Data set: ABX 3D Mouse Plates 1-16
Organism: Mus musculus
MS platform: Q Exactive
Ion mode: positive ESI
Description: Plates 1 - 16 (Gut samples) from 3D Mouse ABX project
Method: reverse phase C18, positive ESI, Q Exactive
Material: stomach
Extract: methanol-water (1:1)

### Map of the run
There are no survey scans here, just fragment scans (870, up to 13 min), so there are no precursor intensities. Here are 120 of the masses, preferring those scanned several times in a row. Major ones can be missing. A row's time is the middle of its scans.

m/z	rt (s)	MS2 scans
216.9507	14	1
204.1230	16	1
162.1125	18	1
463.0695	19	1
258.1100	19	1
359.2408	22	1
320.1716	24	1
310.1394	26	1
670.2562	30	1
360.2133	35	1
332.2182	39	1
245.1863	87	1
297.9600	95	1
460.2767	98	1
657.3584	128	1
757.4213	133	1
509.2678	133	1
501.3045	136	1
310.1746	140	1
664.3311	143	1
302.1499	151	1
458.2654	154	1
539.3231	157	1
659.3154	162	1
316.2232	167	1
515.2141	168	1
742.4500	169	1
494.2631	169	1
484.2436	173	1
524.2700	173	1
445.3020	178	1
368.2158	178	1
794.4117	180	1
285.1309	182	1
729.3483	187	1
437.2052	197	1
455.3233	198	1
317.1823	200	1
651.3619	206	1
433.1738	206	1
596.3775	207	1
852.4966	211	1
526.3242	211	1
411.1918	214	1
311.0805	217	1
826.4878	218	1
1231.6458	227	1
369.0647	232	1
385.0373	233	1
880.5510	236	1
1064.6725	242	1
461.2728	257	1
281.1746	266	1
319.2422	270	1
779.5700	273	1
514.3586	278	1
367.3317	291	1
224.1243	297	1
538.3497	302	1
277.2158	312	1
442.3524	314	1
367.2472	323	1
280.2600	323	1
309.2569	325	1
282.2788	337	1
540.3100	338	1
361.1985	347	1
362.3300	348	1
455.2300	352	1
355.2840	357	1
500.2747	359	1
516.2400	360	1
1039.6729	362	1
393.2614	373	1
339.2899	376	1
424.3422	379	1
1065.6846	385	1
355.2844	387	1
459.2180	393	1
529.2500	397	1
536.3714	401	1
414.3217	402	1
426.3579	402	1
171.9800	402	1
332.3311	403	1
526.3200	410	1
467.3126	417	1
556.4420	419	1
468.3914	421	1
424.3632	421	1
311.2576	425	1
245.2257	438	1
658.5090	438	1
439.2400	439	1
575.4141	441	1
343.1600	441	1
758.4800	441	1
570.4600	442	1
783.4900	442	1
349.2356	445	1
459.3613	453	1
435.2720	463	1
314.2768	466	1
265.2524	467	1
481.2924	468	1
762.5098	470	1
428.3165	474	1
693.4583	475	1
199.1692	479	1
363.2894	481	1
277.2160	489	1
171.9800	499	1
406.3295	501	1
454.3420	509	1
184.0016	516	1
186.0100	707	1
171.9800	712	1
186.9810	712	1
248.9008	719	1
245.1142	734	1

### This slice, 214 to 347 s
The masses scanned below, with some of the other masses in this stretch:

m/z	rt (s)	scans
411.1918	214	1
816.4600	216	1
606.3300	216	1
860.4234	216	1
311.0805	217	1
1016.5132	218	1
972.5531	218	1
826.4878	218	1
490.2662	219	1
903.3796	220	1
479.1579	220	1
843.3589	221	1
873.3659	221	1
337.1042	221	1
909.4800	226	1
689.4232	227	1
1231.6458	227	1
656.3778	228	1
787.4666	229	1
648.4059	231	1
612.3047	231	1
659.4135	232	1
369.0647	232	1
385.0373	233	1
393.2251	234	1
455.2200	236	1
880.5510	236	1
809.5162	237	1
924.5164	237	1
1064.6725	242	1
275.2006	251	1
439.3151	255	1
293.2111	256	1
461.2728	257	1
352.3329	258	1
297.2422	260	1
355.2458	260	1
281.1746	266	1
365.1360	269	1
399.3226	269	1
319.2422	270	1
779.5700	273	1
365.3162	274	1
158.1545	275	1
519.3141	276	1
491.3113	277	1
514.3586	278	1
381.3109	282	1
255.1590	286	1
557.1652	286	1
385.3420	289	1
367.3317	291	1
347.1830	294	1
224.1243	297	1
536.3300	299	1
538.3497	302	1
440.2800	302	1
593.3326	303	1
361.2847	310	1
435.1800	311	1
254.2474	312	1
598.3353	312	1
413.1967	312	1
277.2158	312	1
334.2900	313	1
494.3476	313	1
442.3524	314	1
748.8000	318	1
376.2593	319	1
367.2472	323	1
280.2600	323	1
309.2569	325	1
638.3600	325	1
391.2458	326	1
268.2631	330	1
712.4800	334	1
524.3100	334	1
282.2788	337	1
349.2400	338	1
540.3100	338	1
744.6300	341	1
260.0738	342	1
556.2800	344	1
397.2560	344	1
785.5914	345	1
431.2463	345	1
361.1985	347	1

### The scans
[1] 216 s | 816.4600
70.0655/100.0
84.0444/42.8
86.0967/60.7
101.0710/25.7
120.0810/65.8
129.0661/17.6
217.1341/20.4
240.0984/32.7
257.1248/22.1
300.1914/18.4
By mass alone: 129.0661 C5H9N2O2+, 120.0810 C8H10N+, 101.0710 C4H9N2O+, 86.0967 C5H12N+, 84.0444 C4H6NO+, 70.0655 C4H8N+. Possible markers: 120.0810 (phenylalanine immonium), 86.0967 (leucine or isoleucine immonium), 84.0444 (glutamate or glutamine fragment).

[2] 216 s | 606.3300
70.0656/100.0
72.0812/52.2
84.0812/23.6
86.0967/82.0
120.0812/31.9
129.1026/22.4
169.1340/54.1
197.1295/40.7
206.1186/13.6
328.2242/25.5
By mass alone: 169.1340 C9H17N2O+, 129.1026 C6H13N2O+, 120.0812 C8H10N+, 86.0967 C5H12N+, 84.0812 C5H10N+, 72.0812 C4H10N+, 70.0656 C4H8N+. Possible markers: 120.0812 (phenylalanine immonium), 86.0967 (leucine or isoleucine immonium), 84.0812 (lysine or pipecolate immonium).

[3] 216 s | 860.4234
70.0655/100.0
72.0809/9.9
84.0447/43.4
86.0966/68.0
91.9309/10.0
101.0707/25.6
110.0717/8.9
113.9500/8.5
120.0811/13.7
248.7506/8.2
By mass alone: 120.0811 C8H10N+, 101.0707 C4H9N2O+, 86.0966 C5H12N+, 84.0447 C4H6NO+, 72.0809 C4H10N+, 70.0655 C4H8N+. Possible markers: 86.0966 (leucine or isoleucine immonium), 84.0447 (glutamate or glutamine fragment), 70.0655 (proline immonium).

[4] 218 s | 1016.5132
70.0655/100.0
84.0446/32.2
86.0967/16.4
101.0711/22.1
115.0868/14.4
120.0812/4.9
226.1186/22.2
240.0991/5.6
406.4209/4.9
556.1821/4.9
By mass alone: 115.0868 C5H11N2O+, 101.0711 C4H9N2O+, 86.0967 C5H12N+, 84.0446 C4H6NO+, 70.0655 C4H8N+. Possible markers: 86.0967 (leucine or isoleucine immonium), 84.0446 (glutamate or glutamine fragment), 70.0655 (proline immonium).

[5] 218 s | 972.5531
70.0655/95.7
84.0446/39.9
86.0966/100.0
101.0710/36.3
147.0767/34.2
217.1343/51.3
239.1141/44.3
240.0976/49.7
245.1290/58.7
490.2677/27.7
C46H74N11O12+; most likely C46H73N11O12 as [M+H]+. No structure assigned. (p = 0.92). Likely class: Polypeptides.
Peaks:
- m/z 70.0655 C4H8N+
- m/z 84.0446 C4H6NO+
- m/z 86.0966 C5H12N+
- m/z 101.0710 C4H9N2O+
- m/z 147.0767 C5H11N2O3+
- m/z 217.1343 C13H17N2O+
- m/z 239.1141 C10H15N4O3+
- m/z 240.0976 C10H14N3O4+
- m/z 245.1290 C14H17N2O2+

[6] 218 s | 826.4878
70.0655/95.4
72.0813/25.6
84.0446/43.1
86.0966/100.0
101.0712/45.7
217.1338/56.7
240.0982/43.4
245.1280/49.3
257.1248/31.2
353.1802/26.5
By mass alone: 101.0712 C4H9N2O+, 86.0966 C5H12N+, 84.0446 C4H6NO+, 72.0813 C4H10N+, 70.0655 C4H8N+. Possible markers: 86.0966 (leucine or isoleucine immonium), 84.0446 (glutamate or glutamine fragment), 70.0655 (proline immonium).

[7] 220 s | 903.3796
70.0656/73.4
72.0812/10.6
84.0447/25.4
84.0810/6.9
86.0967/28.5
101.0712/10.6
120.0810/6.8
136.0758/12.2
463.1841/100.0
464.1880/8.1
[2M+Na]+ of C24H28N2O6; best candidate, uncertain: Diferuloyl putrescine, COc1cc(C=CC(=O)NCCCCNC(=O)C=Cc2ccc(O)c(OC)c2)ccc1O. Another ion of the same compound would help confirm this. (p = 0.54).
Peaks:
- m/z 70.0656 C4H8N+
- m/z 72.0812 C4H10N+
- m/z 84.0447 C4H6NO+
- m/z 84.0810 C5H10N+
- m/z 86.0967 C5H12N+
- m/z 101.0712 C4H9N2O+
- m/z 120.0810 C8H10N+
- m/z 136.0758 C8H10NO+

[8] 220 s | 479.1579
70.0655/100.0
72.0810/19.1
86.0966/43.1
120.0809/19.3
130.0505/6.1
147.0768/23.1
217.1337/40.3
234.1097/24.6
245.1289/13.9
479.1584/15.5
Elutes with scan 7, and the two masses fit one molecule, C24H28N2O6, as [2M+Na]+ there and [M+K]+ here. [M+K]+ of C24H28N2O6; best candidate, uncertain: Diferuloyl putrescine, COc1cc(C=CC(=O)NCCCCNC(=O)C=Cc2ccc(O)c(OC)c2)ccc1O. Another ion of the same compound would help confirm this. (p = 0.66).
Peaks:
- m/z 70.0655 C4H8N+
- m/z 72.0810 C4H10N+
- m/z 86.0966 C5H12N+
- m/z 120.0809 C8H10N+
- m/z 130.0505 C5H8NO3+
- m/z 147.0768 C5H11N2O3+
- m/z 217.1337 C13H17N2O+
- m/z 245.1289 C14H17N2O2+
- m/z 479.1584 C24H28KN2O6+ precursor

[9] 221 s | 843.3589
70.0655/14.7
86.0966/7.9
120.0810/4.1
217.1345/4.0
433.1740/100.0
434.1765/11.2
Tentative composition C46H52N4NaO10+. (p = 0.76).
Peaks:
- m/z 70.0655 C4H8N+
- m/z 86.0966 C5H12N+
- m/z 120.0810 C8H10N+

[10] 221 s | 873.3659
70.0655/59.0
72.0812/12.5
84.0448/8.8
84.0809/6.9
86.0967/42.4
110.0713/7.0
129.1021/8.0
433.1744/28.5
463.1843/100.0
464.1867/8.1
By mass alone: 110.0713 C5H8N3+, 86.0967 C5H12N+, 84.0809 C5H10N+, 84.0448 C4H6NO+, 72.0812 C4H10N+, 70.0655 C4H8N+. Possible markers: 86.0967 (leucine or isoleucine immonium), 70.0655 (proline immonium).

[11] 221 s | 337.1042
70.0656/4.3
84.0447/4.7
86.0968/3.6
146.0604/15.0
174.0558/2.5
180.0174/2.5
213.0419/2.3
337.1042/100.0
Ranked ion formulas (unconfirmed): C15H17N2O7+, score 0.18. By mass alone: 86.0968 C5H12N+, 84.0447 C4H6NO+, 70.0656 C4H8N+. Possible markers: 86.0968 (leucine or isoleucine immonium), 84.0447 (glutamate or glutamine fragment), 70.0656 (proline immonium).

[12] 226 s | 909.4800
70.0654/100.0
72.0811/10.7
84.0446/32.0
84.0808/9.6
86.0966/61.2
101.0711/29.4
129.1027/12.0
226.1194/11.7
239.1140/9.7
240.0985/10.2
By mass alone: 129.1027 C6H13N2O+, 101.0711 C4H9N2O+, 86.0966 C5H12N+, 84.0808 C5H10N+, 84.0446 C4H6NO+, 72.0811 C4H10N+, 70.0654 C4H8N+. Possible markers: 86.0966 (leucine or isoleucine immonium), 84.0446 (glutamate or glutamine fragment), 70.0654 (proline immonium).

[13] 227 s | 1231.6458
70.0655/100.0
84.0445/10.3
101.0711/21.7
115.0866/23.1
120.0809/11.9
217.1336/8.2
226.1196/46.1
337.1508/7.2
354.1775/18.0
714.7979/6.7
By mass alone: 120.0809 C8H10N+, 115.0866 C5H11N2O+, 101.0711 C4H9N2O+, 84.0445 C4H6NO+, 70.0655 C4H8N+. Possible markers: 70.0655 (proline immonium).

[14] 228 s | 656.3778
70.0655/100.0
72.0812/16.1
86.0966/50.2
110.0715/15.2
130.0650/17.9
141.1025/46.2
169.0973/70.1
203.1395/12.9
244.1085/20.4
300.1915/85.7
Tentative composition C33H50N7O7+. (p = 0.54).
Peaks:
- m/z 70.0655 C4H8N+
- m/z 72.0812 C4H10N+
- m/z 86.0966 C5H12N+
- m/z 110.0715 C5H8N3+
- m/z 130.0650 C9H8N+
- m/z 141.1025 C7H13N2O+
- m/z 169.0973 C8H13N2O2+
- m/z 203.1395 C9H19N2O3+
- m/z 244.1085 C13H14N3O2+
- m/z 300.1915 C14H26N3O4+

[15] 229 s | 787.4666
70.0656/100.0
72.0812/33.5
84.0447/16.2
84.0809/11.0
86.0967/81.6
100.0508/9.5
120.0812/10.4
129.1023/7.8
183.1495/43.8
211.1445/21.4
C39H63N8O9+; most likely C39H62N8O9 as [M+H]+. No structure assigned. A better scan would help confirm this. (p = 0.79).
Peaks:
- m/z 70.0656 C4H8N+
- m/z 72.0812 C4H10N+
- m/z 84.0447 C4H6NO+
- m/z 84.0809 C5H10N+
- m/z 86.0967 C5H12N+
- m/z 100.0508 C3H6N3O+
- m/z 120.0812 C8H10N+
- m/z 129.1023 C6H13N2O+
- m/z 183.1495 C10H19N2O+
- m/z 211.1445 C11H19N2O2+

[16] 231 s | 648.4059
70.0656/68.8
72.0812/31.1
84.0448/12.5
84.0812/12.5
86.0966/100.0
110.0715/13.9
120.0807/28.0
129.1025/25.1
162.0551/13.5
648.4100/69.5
C30H55N7NaO7+; most likely C30H55N7O7 as [M+Na]+. No structure assigned. (p = 0.91). Likely class: Carboxylic acids and derivatives. Another ion of the same compound would help confirm this.
Peaks:
- m/z 70.0656 C4H8N+
- m/z 72.0812 C4H10N+
- m/z 84.0448 C4H6NO+
- m/z 84.0812 C5H10N+
- m/z 86.0966 C5H12N+
- m/z 110.0715 C5H8N3+
- m/z 120.0807 C8H10N+
- m/z 129.1025 C6H13N2O+
- m/z 162.0551 C9H8NO2+
- m/z 648.4100 C30H55N7NaO7+ precursor

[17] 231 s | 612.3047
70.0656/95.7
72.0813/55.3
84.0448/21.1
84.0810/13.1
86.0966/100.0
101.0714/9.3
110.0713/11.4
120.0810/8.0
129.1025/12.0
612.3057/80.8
By mass alone: 129.1025 C6H13N2O+, 120.0810 C8H10N+, 110.0713 C5H8N3+, 101.0714 C4H9N2O+, 86.0966 C5H12N+, 84.0810 C5H10N+, 84.0448 C4H6NO+, 72.0813 C4H10N+, 70.0656 C4H8N+. Possible markers: 86.0966 (leucine or isoleucine immonium), 84.0448 (glutamate or glutamine fragment), 70.0656 (proline immonium).

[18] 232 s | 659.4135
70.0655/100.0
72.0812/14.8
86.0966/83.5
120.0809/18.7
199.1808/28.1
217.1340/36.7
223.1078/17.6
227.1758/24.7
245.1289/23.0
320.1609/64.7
C34H55N6O7+; most likely C34H54N6O7 as [M+H]+. No structure assigned. (p = 0.99). Likely class: Polypeptides.
Peaks:
- m/z 70.0655 C4H8N+
- m/z 72.0812 C4H10N+
- m/z 86.0966 C5H12N+
- m/z 120.0809 C8H10N+
- m/z 199.1808 C11H23N2O+
- m/z 217.1340 C13H17N2O+
- m/z 223.1078 C11H15N2O3+
- m/z 227.1758 C12H23N2O2+
- m/z 245.1289 C14H17N2O2+
- m/z 320.1609 C16H22N3O4+

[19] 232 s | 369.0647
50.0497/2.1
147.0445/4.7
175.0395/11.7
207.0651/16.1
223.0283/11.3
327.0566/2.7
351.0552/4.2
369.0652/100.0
Likely metal adduct ion. (p = 0.53)

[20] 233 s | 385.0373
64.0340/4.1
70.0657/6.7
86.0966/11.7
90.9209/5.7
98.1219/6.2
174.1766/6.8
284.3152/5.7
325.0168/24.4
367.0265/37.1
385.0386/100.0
Ranked ion formulas (unconfirmed): C10H13N2O14+, score 0.21. Mass differences fit H2O to 367.0265, C2H4O2 to 325.0168. By mass alone: 86.0966 C5H12N+, 70.0657 C4H8N+. Possible markers: 86.0966 (leucine or isoleucine immonium), 70.0657 (proline immonium).

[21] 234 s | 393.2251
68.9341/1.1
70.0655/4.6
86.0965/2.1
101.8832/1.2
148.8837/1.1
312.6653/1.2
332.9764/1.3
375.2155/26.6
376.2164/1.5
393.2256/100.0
Mass differences fit H2O to 375.2155. By mass alone: 86.0965 C5H12N+, 70.0655 C4H8N+. Possible markers: 70.0655 (proline immonium).

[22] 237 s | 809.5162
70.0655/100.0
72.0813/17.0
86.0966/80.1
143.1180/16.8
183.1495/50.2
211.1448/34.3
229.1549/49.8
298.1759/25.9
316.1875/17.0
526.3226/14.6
[M+H]+ of C39H68N8O10; a weak lead is CCC(C)C(NC(=O)C(N)CO)C(=O)NC(C(=O)N1CCCC1C(=O)NCC(=O)NC(CC(C)C)C(=O)N1CCCC1C(=O)NC(CC(C)C)C(=O)O)C(C)CC or something close to it. (p = 0.51).
Peaks:
- m/z 70.0655 C4H8N+
- m/z 72.0813 C4H10N+
- m/z 86.0966 C5H12N+
- m/z 143.1180 C7H15N2O+
- m/z 183.1495 C10H19N2O+
- m/z 211.1448 C11H19N2O2+
- m/z 229.1549 C11H21N2O3+
- m/z 298.1759 C14H24N3O4+

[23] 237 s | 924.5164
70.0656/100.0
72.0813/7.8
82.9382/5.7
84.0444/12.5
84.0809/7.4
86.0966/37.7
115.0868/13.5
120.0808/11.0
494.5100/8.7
By mass alone: 120.0808 C8H10N+, 115.0868 C5H11N2O+, 86.0966 C5H12N+, 84.0809 C5H10N+, 84.0444 C4H6NO+, 72.0813 C4H10N+, 70.0656 C4H8N+. Possible markers: 86.0966 (leucine or isoleucine immonium), 70.0656 (proline immonium).

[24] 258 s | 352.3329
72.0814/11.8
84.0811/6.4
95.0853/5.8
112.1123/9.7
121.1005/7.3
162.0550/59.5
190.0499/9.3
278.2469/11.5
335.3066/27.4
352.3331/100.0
Mass differences fit NH3 to 335.3066. By mass alone: 112.1123 C7H14N+, 95.0853 C7H11+, 84.0811 C5H10N+, 72.0814 C4H10N+.

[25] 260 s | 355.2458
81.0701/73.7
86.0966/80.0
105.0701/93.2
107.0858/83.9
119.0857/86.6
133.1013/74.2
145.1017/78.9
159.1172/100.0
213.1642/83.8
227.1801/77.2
By mass alone: 159.1172 C12H15+, 145.1017 C11H13+, 133.1013 C10H13+, 119.0857 C9H11+, 107.0858 C8H11+, 105.0701 C8H9+, 86.0966 C5H12N+, 81.0701 C6H9+. Possible markers: 86.0966 (leucine or isoleucine immonium).

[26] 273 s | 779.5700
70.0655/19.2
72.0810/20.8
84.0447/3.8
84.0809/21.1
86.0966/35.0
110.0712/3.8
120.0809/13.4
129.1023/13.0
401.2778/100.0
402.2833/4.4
By mass alone: 129.1023 C6H13N2O+, 120.0809 C8H10N+, 86.0966 C5H12N+, 84.0809 C5H10N+, 72.0810 C4H10N+, 70.0655 C4H8N+. Possible markers: 86.0966 (leucine or isoleucine immonium), 84.0809 (lysine or pipecolate immonium), 70.0655 (proline immonium).

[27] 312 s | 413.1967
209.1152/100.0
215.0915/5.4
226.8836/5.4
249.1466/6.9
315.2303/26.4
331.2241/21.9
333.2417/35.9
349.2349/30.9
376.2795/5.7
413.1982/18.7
Tentative composition C19H34NaO6S+. (p = 0.72).
Peaks:
- m/z 209.1152 C10H18NaO3+
- m/z 215.0915 C10H15O5+
- m/z 249.1466 C13H22NaO3+
- m/z 315.2303 C19H32NaO2+ (H2O4S lost)
- m/z 331.2241 C19H32NaO3+ (H2O3S lost)
- m/z 333.2417 C19H34NaO3+ (SO3 lost)
- m/z 349.2349 C19H34NaO4+ (O2S lost)
- m/z 413.1982 C19H34NaO6S+ precursor

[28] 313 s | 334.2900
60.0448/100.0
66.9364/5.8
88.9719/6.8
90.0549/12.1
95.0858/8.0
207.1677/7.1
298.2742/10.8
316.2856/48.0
By mass alone: 95.0858 C7H11+, 90.0549 C3H8NO2+, 60.0448 C2H6NO+.

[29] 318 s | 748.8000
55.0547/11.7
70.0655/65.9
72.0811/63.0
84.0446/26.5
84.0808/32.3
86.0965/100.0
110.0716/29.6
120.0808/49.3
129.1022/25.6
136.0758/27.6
Ranked ion formulas (unconfirmed): C49H102N3O+, score 0.10. By mass alone: 136.0758 C8H10NO+, 120.0808 C8H10N+, 86.0965 C5H12N+, 84.0808 C5H10N+, 84.0446 C4H6NO+, 72.0811 C4H10N+, 70.0655 C4H8N+, 55.0547 C4H7+. Possible markers: 136.0758 (tyrosine immonium), 120.0808 (phenylalanine immonium), 86.0965 (leucine or isoleucine immonium).

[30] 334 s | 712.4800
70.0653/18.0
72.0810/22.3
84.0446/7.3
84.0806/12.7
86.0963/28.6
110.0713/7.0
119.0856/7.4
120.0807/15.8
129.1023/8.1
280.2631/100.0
By mass alone: 129.1023 C6H13N2O+, 120.0807 C8H10N+, 119.0856 C9H11+, 110.0713 C5H8N3+, 86.0963 C5H12N+, 84.0806 C5H10N+, 84.0446 C4H6NO+, 72.0810 C4H10N+, 70.0653 C4H8N+. Possible markers: 120.0807 (phenylalanine immonium), 86.0963 (leucine or isoleucine immonium), 70.0653 (proline immonium).

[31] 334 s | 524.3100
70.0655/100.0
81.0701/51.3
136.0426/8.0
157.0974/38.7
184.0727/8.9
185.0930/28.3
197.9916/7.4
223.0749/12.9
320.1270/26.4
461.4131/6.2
By mass alone: 157.0974 C7H13N2O2+, 81.0701 C6H9+, 70.0655 C4H8N+. Possible markers: 70.0655 (proline immonium).

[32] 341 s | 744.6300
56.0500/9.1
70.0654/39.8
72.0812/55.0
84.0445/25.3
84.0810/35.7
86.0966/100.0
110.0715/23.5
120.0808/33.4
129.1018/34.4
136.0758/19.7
By mass alone: 136.0758 C8H10NO+, 120.0808 C8H10N+, 110.0715 C5H8N3+, 86.0966 C5H12N+, 84.0810 C5H10N+, 84.0445 C4H6NO+, 72.0812 C4H10N+, 70.0654 C4H8N+, 56.0500 C3H6N+. Possible markers: 136.0758 (tyrosine immonium), 120.0808 (phenylalanine immonium), 110.0715 (histidine immonium).

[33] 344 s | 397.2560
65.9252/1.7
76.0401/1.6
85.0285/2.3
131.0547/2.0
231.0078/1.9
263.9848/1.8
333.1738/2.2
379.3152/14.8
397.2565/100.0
Tentative composition C20H38NaO6+. Another ion of the same compound would help confirm this.

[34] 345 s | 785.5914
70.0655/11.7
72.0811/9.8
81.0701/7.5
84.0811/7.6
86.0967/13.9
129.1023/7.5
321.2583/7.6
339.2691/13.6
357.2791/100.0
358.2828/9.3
By mass alone: 129.1023 C6H13N2O+, 86.0967 C5H12N+, 84.0811 C5H10N+, 81.0701 C6H9+, 72.0811 C4H10N+, 70.0655 C4H8N+.

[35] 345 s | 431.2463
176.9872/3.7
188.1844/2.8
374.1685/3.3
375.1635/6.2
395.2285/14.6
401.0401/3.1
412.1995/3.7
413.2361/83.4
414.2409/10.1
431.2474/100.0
Ranked ion formulas (unconfirmed): C23H35N4O2S+, score 0.09. Mass differences fit H2O to 413.2361.

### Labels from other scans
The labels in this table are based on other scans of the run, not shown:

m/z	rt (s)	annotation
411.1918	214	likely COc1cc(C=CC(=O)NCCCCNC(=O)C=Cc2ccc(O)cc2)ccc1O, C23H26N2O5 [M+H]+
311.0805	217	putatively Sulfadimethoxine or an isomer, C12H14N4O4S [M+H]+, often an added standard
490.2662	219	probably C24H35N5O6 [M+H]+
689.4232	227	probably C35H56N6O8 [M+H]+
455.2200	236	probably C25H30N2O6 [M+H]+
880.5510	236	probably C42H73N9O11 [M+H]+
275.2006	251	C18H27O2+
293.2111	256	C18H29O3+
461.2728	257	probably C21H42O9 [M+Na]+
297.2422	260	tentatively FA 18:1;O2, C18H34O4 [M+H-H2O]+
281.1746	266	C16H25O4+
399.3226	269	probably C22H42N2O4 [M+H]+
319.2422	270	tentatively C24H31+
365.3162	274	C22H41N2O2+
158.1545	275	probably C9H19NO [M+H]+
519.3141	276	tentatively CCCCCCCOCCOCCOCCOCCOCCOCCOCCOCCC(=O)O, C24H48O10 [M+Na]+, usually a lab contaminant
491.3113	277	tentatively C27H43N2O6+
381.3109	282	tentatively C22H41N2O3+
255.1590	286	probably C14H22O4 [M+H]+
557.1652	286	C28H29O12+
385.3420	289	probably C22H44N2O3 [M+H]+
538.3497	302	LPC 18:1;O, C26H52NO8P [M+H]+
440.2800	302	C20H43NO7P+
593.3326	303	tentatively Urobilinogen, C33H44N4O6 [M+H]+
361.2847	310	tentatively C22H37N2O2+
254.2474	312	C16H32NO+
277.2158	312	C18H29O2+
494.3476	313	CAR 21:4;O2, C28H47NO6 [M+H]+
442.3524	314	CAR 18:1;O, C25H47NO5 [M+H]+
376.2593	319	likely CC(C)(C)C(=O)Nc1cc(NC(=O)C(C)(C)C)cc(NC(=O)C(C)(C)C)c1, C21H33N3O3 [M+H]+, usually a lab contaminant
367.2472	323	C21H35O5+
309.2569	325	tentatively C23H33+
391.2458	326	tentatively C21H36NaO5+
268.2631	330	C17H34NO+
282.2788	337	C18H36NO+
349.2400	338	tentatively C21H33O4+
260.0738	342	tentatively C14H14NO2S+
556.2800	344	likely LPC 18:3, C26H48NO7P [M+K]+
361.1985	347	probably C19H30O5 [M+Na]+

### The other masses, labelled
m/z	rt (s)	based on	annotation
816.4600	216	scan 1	not assigned
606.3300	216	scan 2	not assigned
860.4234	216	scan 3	not assigned
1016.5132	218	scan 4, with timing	probably [M+2Na-H]+ of the molecule that gives 972.5531 (C46H73N11O12)
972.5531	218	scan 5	probably C46H73N11O12 [M+H]+
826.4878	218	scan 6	not assigned
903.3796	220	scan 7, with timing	probably [2M+Na]+ of the molecule that gives 479.1579 (tentatively Diferuloyl putrescine)
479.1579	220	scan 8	tentatively Diferuloyl putrescine, C24H28N2O6 [M+K]+
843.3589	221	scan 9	tentatively C46H52N4NaO10+
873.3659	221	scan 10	not assigned
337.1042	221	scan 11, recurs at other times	not assigned (perhaps background, or a peak's tail)
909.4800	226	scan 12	not assigned
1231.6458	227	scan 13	not assigned
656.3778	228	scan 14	tentatively C33H50N7O7+
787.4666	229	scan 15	probably C39H62N8O9 [M+H]+
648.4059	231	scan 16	probably C30H55N7O7 [M+Na]+
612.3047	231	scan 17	not assigned
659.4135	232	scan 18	probably C34H54N6O7 [M+H]+
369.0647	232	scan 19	probably a metal adduct ion
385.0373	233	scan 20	not assigned
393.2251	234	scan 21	not assigned
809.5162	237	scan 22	tentatively CCC(C)C(NC(=O)C(N)CO)C(=O)NC(C(=O)N1CCCC1C(=O)NCC(=O)NC(CC(C)C)C(=O)N1CCCC1C(=O)NC(CC(C)C)C(=O)O)C(C)CC or an isomer, C39H68N8O10 [M+H]+
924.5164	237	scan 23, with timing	probably [M+2Na-H]+ of the molecule that gives 880.5510 (C42H73N9O11)
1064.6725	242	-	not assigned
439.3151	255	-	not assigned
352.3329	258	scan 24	not assigned
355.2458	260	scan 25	not assigned
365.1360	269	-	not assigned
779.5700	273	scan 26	not assigned
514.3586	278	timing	probably [M+NH4]+ of the molecule that gives 519.3141 (tentatively CCCCCCCOCCOCCOCCOCCOCCOCCOCCOCCC(=O)O), usually a lab contaminant
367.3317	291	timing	probably [M+H-H2O]+ of the molecule that gives 385.3420 (C22H44N2O3)
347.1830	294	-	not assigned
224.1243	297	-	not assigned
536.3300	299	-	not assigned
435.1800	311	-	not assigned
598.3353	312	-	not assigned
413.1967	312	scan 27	tentatively C19H34NaO6S+
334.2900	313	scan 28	not assigned
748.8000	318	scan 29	not assigned
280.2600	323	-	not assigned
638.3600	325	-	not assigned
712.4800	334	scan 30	not assigned
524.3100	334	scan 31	not assigned
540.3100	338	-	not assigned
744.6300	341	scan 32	not assigned
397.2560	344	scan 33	tentatively C20H38NaO6+
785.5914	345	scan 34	not assigned
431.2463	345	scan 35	not assigned

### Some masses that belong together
- At 218 s, 2 masses probably come from one molecule, C46H73N11O12: 972.5531 [M+H]+ and 1016.5132 [M+2Na-H]+.
- At 220 s, 2 masses probably come from one molecule, tentatively Diferuloyl putrescine (C24H28N2O6): 479.1579 [M+K]+ and 903.3796 [2M+Na]+.
- At 236 s, 2 masses probably come from one molecule, C42H73N9O11: 880.5510 [M+H]+ and 924.5164 [M+2Na-H]+.
- At 276 s, 2 masses probably come from one molecule, tentatively CCCCCCCOCCOCCOCCOCCOCCOCCOCCOCCC(=O)O (C24H48O10), usually a lab contaminant: 519.3141 [M+Na]+ and 514.3586 [M+NH4]+.
- At 289 s, 2 masses probably come from one molecule, C22H44N2O3: 385.3420 [M+H]+ and 367.3317 [M+H-H2O]+.